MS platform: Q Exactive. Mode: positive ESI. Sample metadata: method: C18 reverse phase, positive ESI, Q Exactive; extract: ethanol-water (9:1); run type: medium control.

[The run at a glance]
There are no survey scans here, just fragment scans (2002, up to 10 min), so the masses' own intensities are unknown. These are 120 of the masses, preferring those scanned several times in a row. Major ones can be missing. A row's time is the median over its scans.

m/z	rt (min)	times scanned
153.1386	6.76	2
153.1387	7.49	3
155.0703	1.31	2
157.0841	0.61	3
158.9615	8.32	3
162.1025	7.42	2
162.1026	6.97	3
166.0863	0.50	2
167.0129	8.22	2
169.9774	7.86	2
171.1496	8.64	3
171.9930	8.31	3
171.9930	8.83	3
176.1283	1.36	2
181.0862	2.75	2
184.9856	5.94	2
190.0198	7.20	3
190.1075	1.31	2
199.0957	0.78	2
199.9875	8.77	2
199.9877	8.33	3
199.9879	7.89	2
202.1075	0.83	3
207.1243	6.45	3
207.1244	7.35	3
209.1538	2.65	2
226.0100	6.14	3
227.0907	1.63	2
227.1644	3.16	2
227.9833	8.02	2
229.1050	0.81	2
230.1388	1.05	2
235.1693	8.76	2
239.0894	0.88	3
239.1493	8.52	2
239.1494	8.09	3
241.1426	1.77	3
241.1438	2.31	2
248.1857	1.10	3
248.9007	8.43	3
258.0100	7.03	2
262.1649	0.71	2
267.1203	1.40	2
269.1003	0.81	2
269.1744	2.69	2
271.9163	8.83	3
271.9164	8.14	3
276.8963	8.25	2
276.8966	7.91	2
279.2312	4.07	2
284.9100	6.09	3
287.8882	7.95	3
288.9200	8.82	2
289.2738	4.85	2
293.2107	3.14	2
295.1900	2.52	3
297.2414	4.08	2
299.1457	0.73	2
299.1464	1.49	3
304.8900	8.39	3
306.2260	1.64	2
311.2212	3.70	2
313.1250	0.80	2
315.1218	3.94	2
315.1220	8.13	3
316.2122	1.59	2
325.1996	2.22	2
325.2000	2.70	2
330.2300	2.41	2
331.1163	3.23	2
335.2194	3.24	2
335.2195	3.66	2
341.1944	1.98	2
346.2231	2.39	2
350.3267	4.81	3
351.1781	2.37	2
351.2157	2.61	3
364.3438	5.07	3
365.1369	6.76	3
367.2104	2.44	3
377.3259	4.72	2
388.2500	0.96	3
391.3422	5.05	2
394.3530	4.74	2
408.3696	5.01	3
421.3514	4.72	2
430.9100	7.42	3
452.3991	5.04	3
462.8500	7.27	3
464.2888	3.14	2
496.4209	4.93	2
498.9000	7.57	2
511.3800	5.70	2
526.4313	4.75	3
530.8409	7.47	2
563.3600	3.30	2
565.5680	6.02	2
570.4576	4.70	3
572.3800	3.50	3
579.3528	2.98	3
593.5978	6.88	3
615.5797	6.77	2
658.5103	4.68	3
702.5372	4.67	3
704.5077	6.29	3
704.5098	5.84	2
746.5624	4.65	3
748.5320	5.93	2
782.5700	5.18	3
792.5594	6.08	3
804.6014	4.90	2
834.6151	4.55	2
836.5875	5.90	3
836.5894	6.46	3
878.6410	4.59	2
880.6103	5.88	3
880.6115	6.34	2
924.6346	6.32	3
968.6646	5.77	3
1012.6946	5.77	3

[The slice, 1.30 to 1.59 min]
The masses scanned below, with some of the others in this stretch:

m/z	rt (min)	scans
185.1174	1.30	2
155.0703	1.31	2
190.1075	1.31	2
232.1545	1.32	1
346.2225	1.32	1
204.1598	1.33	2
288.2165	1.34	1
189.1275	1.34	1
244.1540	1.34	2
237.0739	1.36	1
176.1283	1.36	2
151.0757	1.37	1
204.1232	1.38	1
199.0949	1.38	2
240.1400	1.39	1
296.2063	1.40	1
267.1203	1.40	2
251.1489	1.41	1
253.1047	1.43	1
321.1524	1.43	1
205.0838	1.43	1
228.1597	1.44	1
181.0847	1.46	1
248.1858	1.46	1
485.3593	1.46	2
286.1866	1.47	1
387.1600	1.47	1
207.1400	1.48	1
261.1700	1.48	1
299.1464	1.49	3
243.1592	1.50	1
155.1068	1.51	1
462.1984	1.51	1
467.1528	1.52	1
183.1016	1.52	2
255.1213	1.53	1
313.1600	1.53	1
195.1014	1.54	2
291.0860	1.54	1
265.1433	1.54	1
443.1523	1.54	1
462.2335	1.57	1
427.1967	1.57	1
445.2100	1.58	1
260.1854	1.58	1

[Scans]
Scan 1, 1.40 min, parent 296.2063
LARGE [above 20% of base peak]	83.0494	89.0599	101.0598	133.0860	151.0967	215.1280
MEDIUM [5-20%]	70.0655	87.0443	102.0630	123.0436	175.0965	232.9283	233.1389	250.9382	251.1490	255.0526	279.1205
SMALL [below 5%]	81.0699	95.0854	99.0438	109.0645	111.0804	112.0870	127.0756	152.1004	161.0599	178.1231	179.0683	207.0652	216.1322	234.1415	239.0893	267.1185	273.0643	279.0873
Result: C13H30NO6+; most likely C13H26O6 as [M+NH4]+. No structure assigned.
Peaks:
  251.1490: C11H23O6+ loss of C2H7N
  233.1389: C11H21O5+
  215.1280: C11H19O4+
  151.0967: C6H15O4+ loss of C7H15NO2
  133.0860: C6H13O3+ loss of C7H17NO3
  123.0436: C7H7O2+
  101.0598: C5H9O2+
  89.0599: C4H9O2+
  87.0443: C4H7O2+
  83.0494: C5H7O+

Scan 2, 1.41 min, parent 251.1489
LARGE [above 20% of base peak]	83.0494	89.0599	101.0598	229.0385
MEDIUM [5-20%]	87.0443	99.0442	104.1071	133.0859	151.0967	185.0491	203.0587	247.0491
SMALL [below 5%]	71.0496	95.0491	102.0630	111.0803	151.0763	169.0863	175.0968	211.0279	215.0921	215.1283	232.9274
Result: C11H23O6+; most likely C11H22O6 as [M+H]+. No structure assigned.
Peaks:
  169.0863: C9H13O3+
  151.0967: C6H15O4+ loss of C5H8O2
  133.0859: C6H13O3+ loss of C5H10O3
  101.0598: C5H9O2+ loss of C6H14O4
  99.0442: C5H7O2+
  89.0599: C4H9O2+ loss of C7H14O4
  87.0443: C4H7O2+ loss of C7H16O4
  83.0494: C5H7O+

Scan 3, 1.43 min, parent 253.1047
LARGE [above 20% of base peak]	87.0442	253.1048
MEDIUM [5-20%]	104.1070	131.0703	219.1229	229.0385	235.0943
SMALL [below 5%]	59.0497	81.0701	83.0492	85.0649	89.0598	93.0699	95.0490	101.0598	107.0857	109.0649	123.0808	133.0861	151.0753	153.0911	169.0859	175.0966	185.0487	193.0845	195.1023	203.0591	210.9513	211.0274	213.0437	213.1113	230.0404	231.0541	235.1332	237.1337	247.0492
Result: C11H18NaO5+; most likely C11H18O5 as [M+Na]+. No structure assigned. A better scan would help confirm this.
Peaks:
  253.1048: precursor
  235.0943: C11H16NaO4+ loss of H2O
  195.1023: C11H15O3+
  193.0845: C9H14NaO3+ loss of C2H4O2
  131.0703: C6H11O3+ loss of C5H7NaO2
  101.0598: C5H9O2+ loss of C6H9NaO3
  89.0598: C4H9O2+ loss of C7H9NaO3
  87.0442: C4H7O2+ loss of C7H11NaO3

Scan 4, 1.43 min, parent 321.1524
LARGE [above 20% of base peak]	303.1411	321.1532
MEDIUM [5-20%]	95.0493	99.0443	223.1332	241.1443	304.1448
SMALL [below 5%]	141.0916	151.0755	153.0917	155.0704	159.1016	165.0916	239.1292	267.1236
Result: Mass differences fit H2O to 303.1411. Candidate ion formulas, none certain: C18H25O3S+ 0.19.

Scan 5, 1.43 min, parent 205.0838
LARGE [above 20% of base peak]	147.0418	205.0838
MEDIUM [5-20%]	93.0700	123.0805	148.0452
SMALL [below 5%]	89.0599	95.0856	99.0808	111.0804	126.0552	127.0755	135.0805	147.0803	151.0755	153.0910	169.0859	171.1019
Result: Best ion formula, uncertain: C10H14NaO3+.
Peaks:
  205.0838: precursor
  169.0859: C9H13O3+ loss of CHNa
  147.0418: C7H8NaO2+ loss of C3H6O
  127.0755: C7H11O2+ loss of C3H3NaO
  123.0805: C8H11O+ loss of C2H3NaO2
  111.0804: C7H11O+ loss of C3H3NaO2
  93.0700: C7H9+ loss of C3H5NaO3
Ranked candidates for C10H14O3 [M+Na]+:
  2,2,6-trimethyl-7,7a-dihydro-3aH-1,3-benzodioxol-4-one, CC1=CC(=O)C2OC(C)(C)OC2C1 (0.05)
  2,2-dimethyl-4,4a,8,8a-tetrahydro-1,3-benzodioxin-5-one, CC1(C)OCC2C(=O)C=CCC2O1 (0.04)
  2,2,3a-trimethyl-4,7a-dihydro-1,3-benzodioxol-5-one, CC1(C)OC2C=CC(=O)CC2(C)O1 (0.03)
  not listed (0.88)

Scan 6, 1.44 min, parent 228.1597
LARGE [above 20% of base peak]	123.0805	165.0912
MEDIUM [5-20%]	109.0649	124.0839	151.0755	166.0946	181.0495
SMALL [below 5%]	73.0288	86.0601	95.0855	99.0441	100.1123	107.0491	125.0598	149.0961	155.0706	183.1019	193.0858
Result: C12H22NO3+; most likely C12H18O3 as [M+NH4]+. No structure assigned.
Peaks:
  165.0912: C10H13O2+
  155.0706: C8H11O3+ loss of C4H11N
  151.0755: C9H11O2+
  125.0598: C7H9O2+ loss of C5H13NO
  123.0805: C8H11O+ loss of C4H11NO2
  109.0649: C7H9O+ loss of C5H13NO2
Ranked candidates for C12H18O3 [M+NH4]+:
  Jasmonic acid, CCC=CCC1C(=O)CCC1CC(=O)O (0.10)
  not listed (0.90)

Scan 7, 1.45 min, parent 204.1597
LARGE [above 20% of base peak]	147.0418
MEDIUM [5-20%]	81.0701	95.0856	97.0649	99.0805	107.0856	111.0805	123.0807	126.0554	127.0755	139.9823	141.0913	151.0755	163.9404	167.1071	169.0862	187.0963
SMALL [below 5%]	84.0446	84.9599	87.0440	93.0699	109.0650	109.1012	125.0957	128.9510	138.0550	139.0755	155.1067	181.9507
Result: C10H22NO3+; most likely C10H18O3 as [M+NH4]+. No structure assigned. Much of the strong signal is not assigned to this ion.

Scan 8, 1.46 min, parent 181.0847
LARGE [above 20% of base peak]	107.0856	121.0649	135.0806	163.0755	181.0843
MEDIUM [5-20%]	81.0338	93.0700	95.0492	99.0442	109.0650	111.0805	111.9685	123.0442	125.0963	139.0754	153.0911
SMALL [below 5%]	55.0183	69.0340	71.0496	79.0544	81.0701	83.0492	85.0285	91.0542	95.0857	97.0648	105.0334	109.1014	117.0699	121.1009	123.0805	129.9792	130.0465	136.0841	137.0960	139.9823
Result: Mass differences fit H2O to 163.0755, CH2O2 to 135.0806, C2H4O2 to 121.0649, C2H2O3 to 107.0856. Candidate ion formulas, none certain: C10H13O3+ 0.87. If right, neutral C10H12O3, [M+H]+. Under C10H13O3+: fragments: 163.0755 C10H11O2+, 153.0911 C9H13O2+, 139.0754 C8H11O2+, 137.0960 C9H13O+, 135.0806 C9H11O+, 125.0963 C8H13O+, 123.0805 C8H11O+, 123.0442 C7H7O2+, 121.0649 C8H9O+, 117.0699 C9H9+, 111.0805 C7H11O+, 109.1014 C8H13+, 109.0650 C7H9O+, 107.0856 C8H11+, 105.0334 C7H5O+, 99.0442 C5H7O2+, 97.0648 C6H9O+, 95.0857 C7H11+, 95.0492 C6H7O+, 93.0700 C7H9+, 91.0542 C7H7+, 85.0285 C4H5O2+, 83.0492 C5H7O+, 81.0701 C6H9+, 81.0338 C5H5O+, 79.0544 C6H7+, 71.0496 C4H7O+, 69.0340 C4H5O+, 55.0183 C3H3O+.

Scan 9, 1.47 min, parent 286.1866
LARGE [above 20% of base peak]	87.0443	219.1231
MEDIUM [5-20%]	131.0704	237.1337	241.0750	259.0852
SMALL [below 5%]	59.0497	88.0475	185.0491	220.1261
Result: C11H28NO7+; most likely C11H24O7 as [M+NH4]+. No structure assigned.
Peaks:
  237.1337: C10H21O6+
  219.1231: C10H19O5+
  131.0704: C6H11O3+
  87.0443: C4H7O2+
Ranked candidates for C11H24O7 [M+NH4]+:
  COC(O)COCCOCCOCCOCCO (0.15)
  not listed (0.85)

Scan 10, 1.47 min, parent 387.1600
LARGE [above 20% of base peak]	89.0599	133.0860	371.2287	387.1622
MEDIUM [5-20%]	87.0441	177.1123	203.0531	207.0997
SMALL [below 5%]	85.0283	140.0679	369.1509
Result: C16H28NaO9+; most likely C16H28O9 as [M+Na]+. No structure assigned. A better scan would help confirm this.
Peaks:
  387.1622: precursor
  207.0997: C10H16NaO3+ loss of C6H12O6
  203.0531: C6H12NaO6+ loss of C10H16O3
  177.1123: C8H17O4+
  133.0860: C6H13O3+
  89.0599: C4H9O2+
  87.0441: C4H7O2+

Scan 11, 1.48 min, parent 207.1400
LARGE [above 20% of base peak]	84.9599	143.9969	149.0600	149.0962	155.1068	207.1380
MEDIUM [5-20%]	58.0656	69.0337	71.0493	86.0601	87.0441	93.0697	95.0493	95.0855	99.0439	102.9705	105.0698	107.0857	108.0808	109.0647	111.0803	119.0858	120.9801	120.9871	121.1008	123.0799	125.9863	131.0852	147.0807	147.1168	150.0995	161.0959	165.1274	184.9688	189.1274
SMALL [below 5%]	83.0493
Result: Small ions: 119.0858 C9H11+, 107.0857 C8H11+, 87.0441 C4H7O2+.

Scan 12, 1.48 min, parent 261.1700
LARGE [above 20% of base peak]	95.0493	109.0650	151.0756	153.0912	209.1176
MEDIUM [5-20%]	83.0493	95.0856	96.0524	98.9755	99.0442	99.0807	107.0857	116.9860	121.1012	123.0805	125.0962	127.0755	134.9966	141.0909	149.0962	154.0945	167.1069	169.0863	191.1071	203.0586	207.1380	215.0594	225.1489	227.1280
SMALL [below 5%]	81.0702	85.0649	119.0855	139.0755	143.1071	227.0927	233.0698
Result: Best ion formula, uncertain: C13H25O5+.
Peaks:
  227.1280: C12H19O4+
  225.1489: C13H21O3+ loss of 2 H2O
  209.1176: C12H17O3+
  207.1380: C13H19O2+ loss of 3 H2O
  191.1071: C12H15O2+
  167.1069: C10H15O2+
  149.0962: C10H13O+
  143.1071: C8H15O2+ loss of C5H10O3
  141.0909: C8H13O2+ loss of C5H12O3
  139.0755: C8H11O2+
  127.0755: C7H11O2+ loss of C6H14O3
  125.0962: C8H13O+ loss of C5H12O4
  123.0805: C8H11O+
  121.1012: C9H13+
  119.0855: C9H11+
  109.0650: C7H9O+
  107.0857: C8H11+
  99.0807: C6H11O+ loss of C7H14O4
  99.0442: C5H7O2+ loss of C8H18O3
  95.0856: C7H11+ loss of C6H14O5
  95.0493: C6H7O+
  85.0649: C5H9O+ loss of C8H16O4
  83.0493: C5H7O+ loss of C8H18O4
  81.0702: C6H9+ loss of C7H16O5

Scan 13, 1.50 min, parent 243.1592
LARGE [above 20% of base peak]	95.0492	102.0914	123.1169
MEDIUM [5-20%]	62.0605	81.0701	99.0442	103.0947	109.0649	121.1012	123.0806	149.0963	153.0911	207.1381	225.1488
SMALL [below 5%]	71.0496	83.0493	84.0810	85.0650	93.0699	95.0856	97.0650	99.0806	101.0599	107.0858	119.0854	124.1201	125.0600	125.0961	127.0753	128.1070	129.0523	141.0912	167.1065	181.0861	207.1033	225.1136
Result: C13H23O4+; most likely C13H22O4 as [M+H]+. No structure assigned. A better scan would help confirm this.
Peaks:
  225.1488: C13H21O3+ loss of H2O
  207.1381: C13H19O2+ loss of 2 H2O
  153.0911: C9H13O2+ loss of C4H10O2
  149.0963: C10H13O+
  141.0912: C8H13O2+ loss of C5H10O2
  125.0961: C8H13O+ loss of C5H10O3
  123.1169: C9H15+ loss of C4H8O4
  123.0806: C8H11O+ loss of C5H12O3
  121.1012: C9H13+ loss of C4H10O4
  109.0649: C7H9O+ loss of C6H14O3
  107.0858: C8H11+ loss of C5H12O4
  99.0442: C5H7O2+ loss of C8H16O2
  95.0856: C7H11+ loss of C6H12O4
  95.0492: C6H7O+ loss of C7H16O3
  81.0701: C6H9+ loss of C7H14O4

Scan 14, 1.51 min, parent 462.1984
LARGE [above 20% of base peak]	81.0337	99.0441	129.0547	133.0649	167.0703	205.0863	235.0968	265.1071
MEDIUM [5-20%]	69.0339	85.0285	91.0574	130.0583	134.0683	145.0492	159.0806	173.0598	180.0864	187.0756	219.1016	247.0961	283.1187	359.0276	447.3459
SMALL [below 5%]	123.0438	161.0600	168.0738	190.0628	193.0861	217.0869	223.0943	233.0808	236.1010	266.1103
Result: C20H32NO11+; most likely C20H28O11 as [M+NH4]+. No structure assigned.
Peaks:
  283.1187: C14H19O6+ loss of C6H13NO5
  265.1071: C14H17O5+ loss of C6H15NO6
  247.0961: C14H15O4+
  235.0968: C13H15O4+
  219.1016: C13H15O3+
  205.0863: C12H13O3+
  187.0756: C12H11O2+
  180.0864: C6H14NO5+
  173.0598: C11H9O2+
  167.0703: C9H11O3+
  159.0806: C11H11O+
  145.0492: C6H9O4+
  133.0649: C9H9O+
  129.0547: C6H9O3+
  99.0441: C5H7O2+
  85.0285: C4H5O2+
  81.0337: C5H5O+
  69.0339: C4H5O+

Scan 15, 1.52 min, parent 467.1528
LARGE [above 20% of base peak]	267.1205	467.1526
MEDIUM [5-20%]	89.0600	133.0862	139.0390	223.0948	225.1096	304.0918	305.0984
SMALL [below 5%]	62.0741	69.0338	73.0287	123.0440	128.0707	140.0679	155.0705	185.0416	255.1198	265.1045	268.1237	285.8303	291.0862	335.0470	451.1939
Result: Appears at about the same time as scan 14, and together they fit one molecule, C20H28O11, as [M+NH4]+ there and [M+Na]+ here. So this ion is probably C20H28NaO11+.
Peaks:
  467.1526: precursor
  305.0984: C14H18NaO6+ loss of C6H10O5
  304.0918: C14H17NaO6+•
  291.0862: C15H15O6+
  267.1205: C12H20NaO5+
  265.1045: C12H18NaO5+
  255.1198: C11H20NaO5+
  225.1096: C10H18NaO4+
  223.0948: C10H16NaO4+
  185.0416: C6H10NaO5+
  155.0705: C8H11O3+
  139.0390: C7H7O3+
  133.0862: C6H13O3+
  123.0440: C7H7O2+
  89.0600: C4H9O2+
  73.0287: C3H5O2+
  69.0338: C4H5O+

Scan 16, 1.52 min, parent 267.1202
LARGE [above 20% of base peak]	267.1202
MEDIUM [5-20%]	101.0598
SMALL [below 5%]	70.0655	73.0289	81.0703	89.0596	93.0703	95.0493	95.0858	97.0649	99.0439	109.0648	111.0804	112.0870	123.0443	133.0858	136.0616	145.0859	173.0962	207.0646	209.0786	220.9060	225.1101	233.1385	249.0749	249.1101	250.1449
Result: Mass differences fit H2O to 249.1101, C2H2O to 225.1101. Small ions: 95.0858 C7H11+, 89.0596 C4H9O2+, 81.0703 C6H9+, 73.0289 C3H5O2+, 70.0655 C4H8N+.

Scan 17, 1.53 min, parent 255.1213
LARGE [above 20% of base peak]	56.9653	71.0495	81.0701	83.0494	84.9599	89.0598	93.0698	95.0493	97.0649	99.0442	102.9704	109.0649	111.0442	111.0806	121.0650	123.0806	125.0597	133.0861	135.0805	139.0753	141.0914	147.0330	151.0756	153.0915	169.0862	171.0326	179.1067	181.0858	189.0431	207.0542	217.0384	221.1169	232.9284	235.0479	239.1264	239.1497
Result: C11H20NaO5+; most likely C11H20O5 as [M+Na]+. No structure assigned. A better scan would help confirm this.
Peaks:
  181.0858: C10H13O3+
  179.1067: C11H15O2+
  169.0862: C9H13O3+
  153.0915: C9H13O2+
  151.0756: C9H11O2+
  141.0914: C8H13O2+ loss of C3H7NaO3
  139.0753: C8H11O2+
  135.0805: C9H11O+
  133.0861: C6H13O3+ loss of C5H7NaO2
  125.0597: C7H9O2+
  123.0806: C8H11O+
  121.0650: C8H9O+
  111.0806: C7H11O+ loss of C4H9NaO4
  111.0442: C6H7O2+
  109.0649: C7H9O+
  99.0442: C5H7O2+ loss of C6H13NaO3
  97.0649: C6H9O+ loss of C5H11NaO4
  95.0493: C6H7O+
  93.0698: C7H9+
  89.0598: C4H9O2+ loss of C7H11NaO3
  83.0494: C5H7O+ loss of C6H13NaO4
  81.0701: C6H9+ loss of C5H11NaO5
  71.0495: C4H7O+ loss of C7H13NaO4

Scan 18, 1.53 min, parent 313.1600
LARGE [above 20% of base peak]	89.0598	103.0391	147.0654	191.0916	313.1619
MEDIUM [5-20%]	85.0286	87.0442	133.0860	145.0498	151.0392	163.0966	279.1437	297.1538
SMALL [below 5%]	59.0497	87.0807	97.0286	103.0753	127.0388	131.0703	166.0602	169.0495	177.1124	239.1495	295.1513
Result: Small ions: 103.0391 C4H7O3+, 89.0598 C4H9O2+, 87.0442 C4H7O2+, 85.0286 C4H5O2+.

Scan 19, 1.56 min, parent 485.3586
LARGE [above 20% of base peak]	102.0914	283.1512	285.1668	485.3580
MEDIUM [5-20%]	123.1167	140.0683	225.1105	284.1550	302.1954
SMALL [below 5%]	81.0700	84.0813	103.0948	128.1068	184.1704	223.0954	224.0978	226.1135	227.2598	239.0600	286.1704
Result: Best ion formula, uncertain: C26H49N2O6+. A better scan would help confirm this.

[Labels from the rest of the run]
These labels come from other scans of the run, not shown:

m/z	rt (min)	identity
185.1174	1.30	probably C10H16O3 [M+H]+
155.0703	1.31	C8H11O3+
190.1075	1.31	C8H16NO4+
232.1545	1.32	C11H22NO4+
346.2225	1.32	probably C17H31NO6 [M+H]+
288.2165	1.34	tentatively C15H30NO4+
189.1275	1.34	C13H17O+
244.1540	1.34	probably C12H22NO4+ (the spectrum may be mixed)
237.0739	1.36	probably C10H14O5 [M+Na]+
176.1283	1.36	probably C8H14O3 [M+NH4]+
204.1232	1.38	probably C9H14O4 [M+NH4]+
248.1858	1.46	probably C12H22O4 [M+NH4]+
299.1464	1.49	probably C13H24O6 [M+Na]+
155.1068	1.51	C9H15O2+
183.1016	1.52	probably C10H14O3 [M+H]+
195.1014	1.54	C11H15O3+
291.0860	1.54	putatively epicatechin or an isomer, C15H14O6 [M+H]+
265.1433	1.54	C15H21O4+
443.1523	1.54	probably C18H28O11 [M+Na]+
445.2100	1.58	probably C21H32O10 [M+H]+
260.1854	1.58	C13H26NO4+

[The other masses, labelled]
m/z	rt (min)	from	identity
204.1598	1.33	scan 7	probably C10H18O3 [M+NH4]+ (the spectrum may be mixed)
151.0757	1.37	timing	probably [M+H-2H2O]+ of the molecule that gives 204.1232 (C9H14O4)
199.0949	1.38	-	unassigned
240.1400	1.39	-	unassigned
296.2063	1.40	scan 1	probably C13H26O6 [M+NH4]+
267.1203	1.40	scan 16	unassigned
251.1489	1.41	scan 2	probably C11H22O6 [M+H]+
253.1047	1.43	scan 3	probably C11H18O5 [M+Na]+
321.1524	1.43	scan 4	unassigned
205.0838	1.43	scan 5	tentatively C10H14NaO3+
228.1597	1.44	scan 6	probably C12H18O3 [M+NH4]+
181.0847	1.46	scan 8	unassigned
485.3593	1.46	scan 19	tentatively C26H49N2O6+
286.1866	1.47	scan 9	probably C11H24O7 [M+NH4]+
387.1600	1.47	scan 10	probably C16H28O9 [M+Na]+
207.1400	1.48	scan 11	unassigned
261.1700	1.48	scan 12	tentatively C13H25O5+
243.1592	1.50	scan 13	probably C13H22O4 [M+H]+
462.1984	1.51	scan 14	probably C20H28O11 [M+NH4]+
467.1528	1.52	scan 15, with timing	probably [M+Na]+ of the molecule that gives 462.1984 (C20H28O11)
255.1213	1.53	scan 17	probably C11H20O5 [M+Na]+
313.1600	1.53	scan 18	unassigned
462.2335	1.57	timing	probably [M+NH4]+ of the molecule that gives 445.2100 (C21H32O10)
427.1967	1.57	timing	probably [M+H-H2O]+ of the molecule that gives 445.2100 (C21H32O10)

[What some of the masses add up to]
- At 1.38 min, 2 masses probably come from one molecule, C9H14O4: 204.1232 [M+NH4]+ and 151.0757 [M+H-2H2O]+.
- At 1.51 min, 2 masses probably come from one molecule, C20H28O11: 462.1984 [M+NH4]+ and 467.1528 [M+Na]+.
- At 1.58 min, 3 masses probably come from one molecule, C21H32O10: 445.2100 [M+H]+, 462.2335 [M+NH4]+ and 427.1967 [M+H-H2O]+.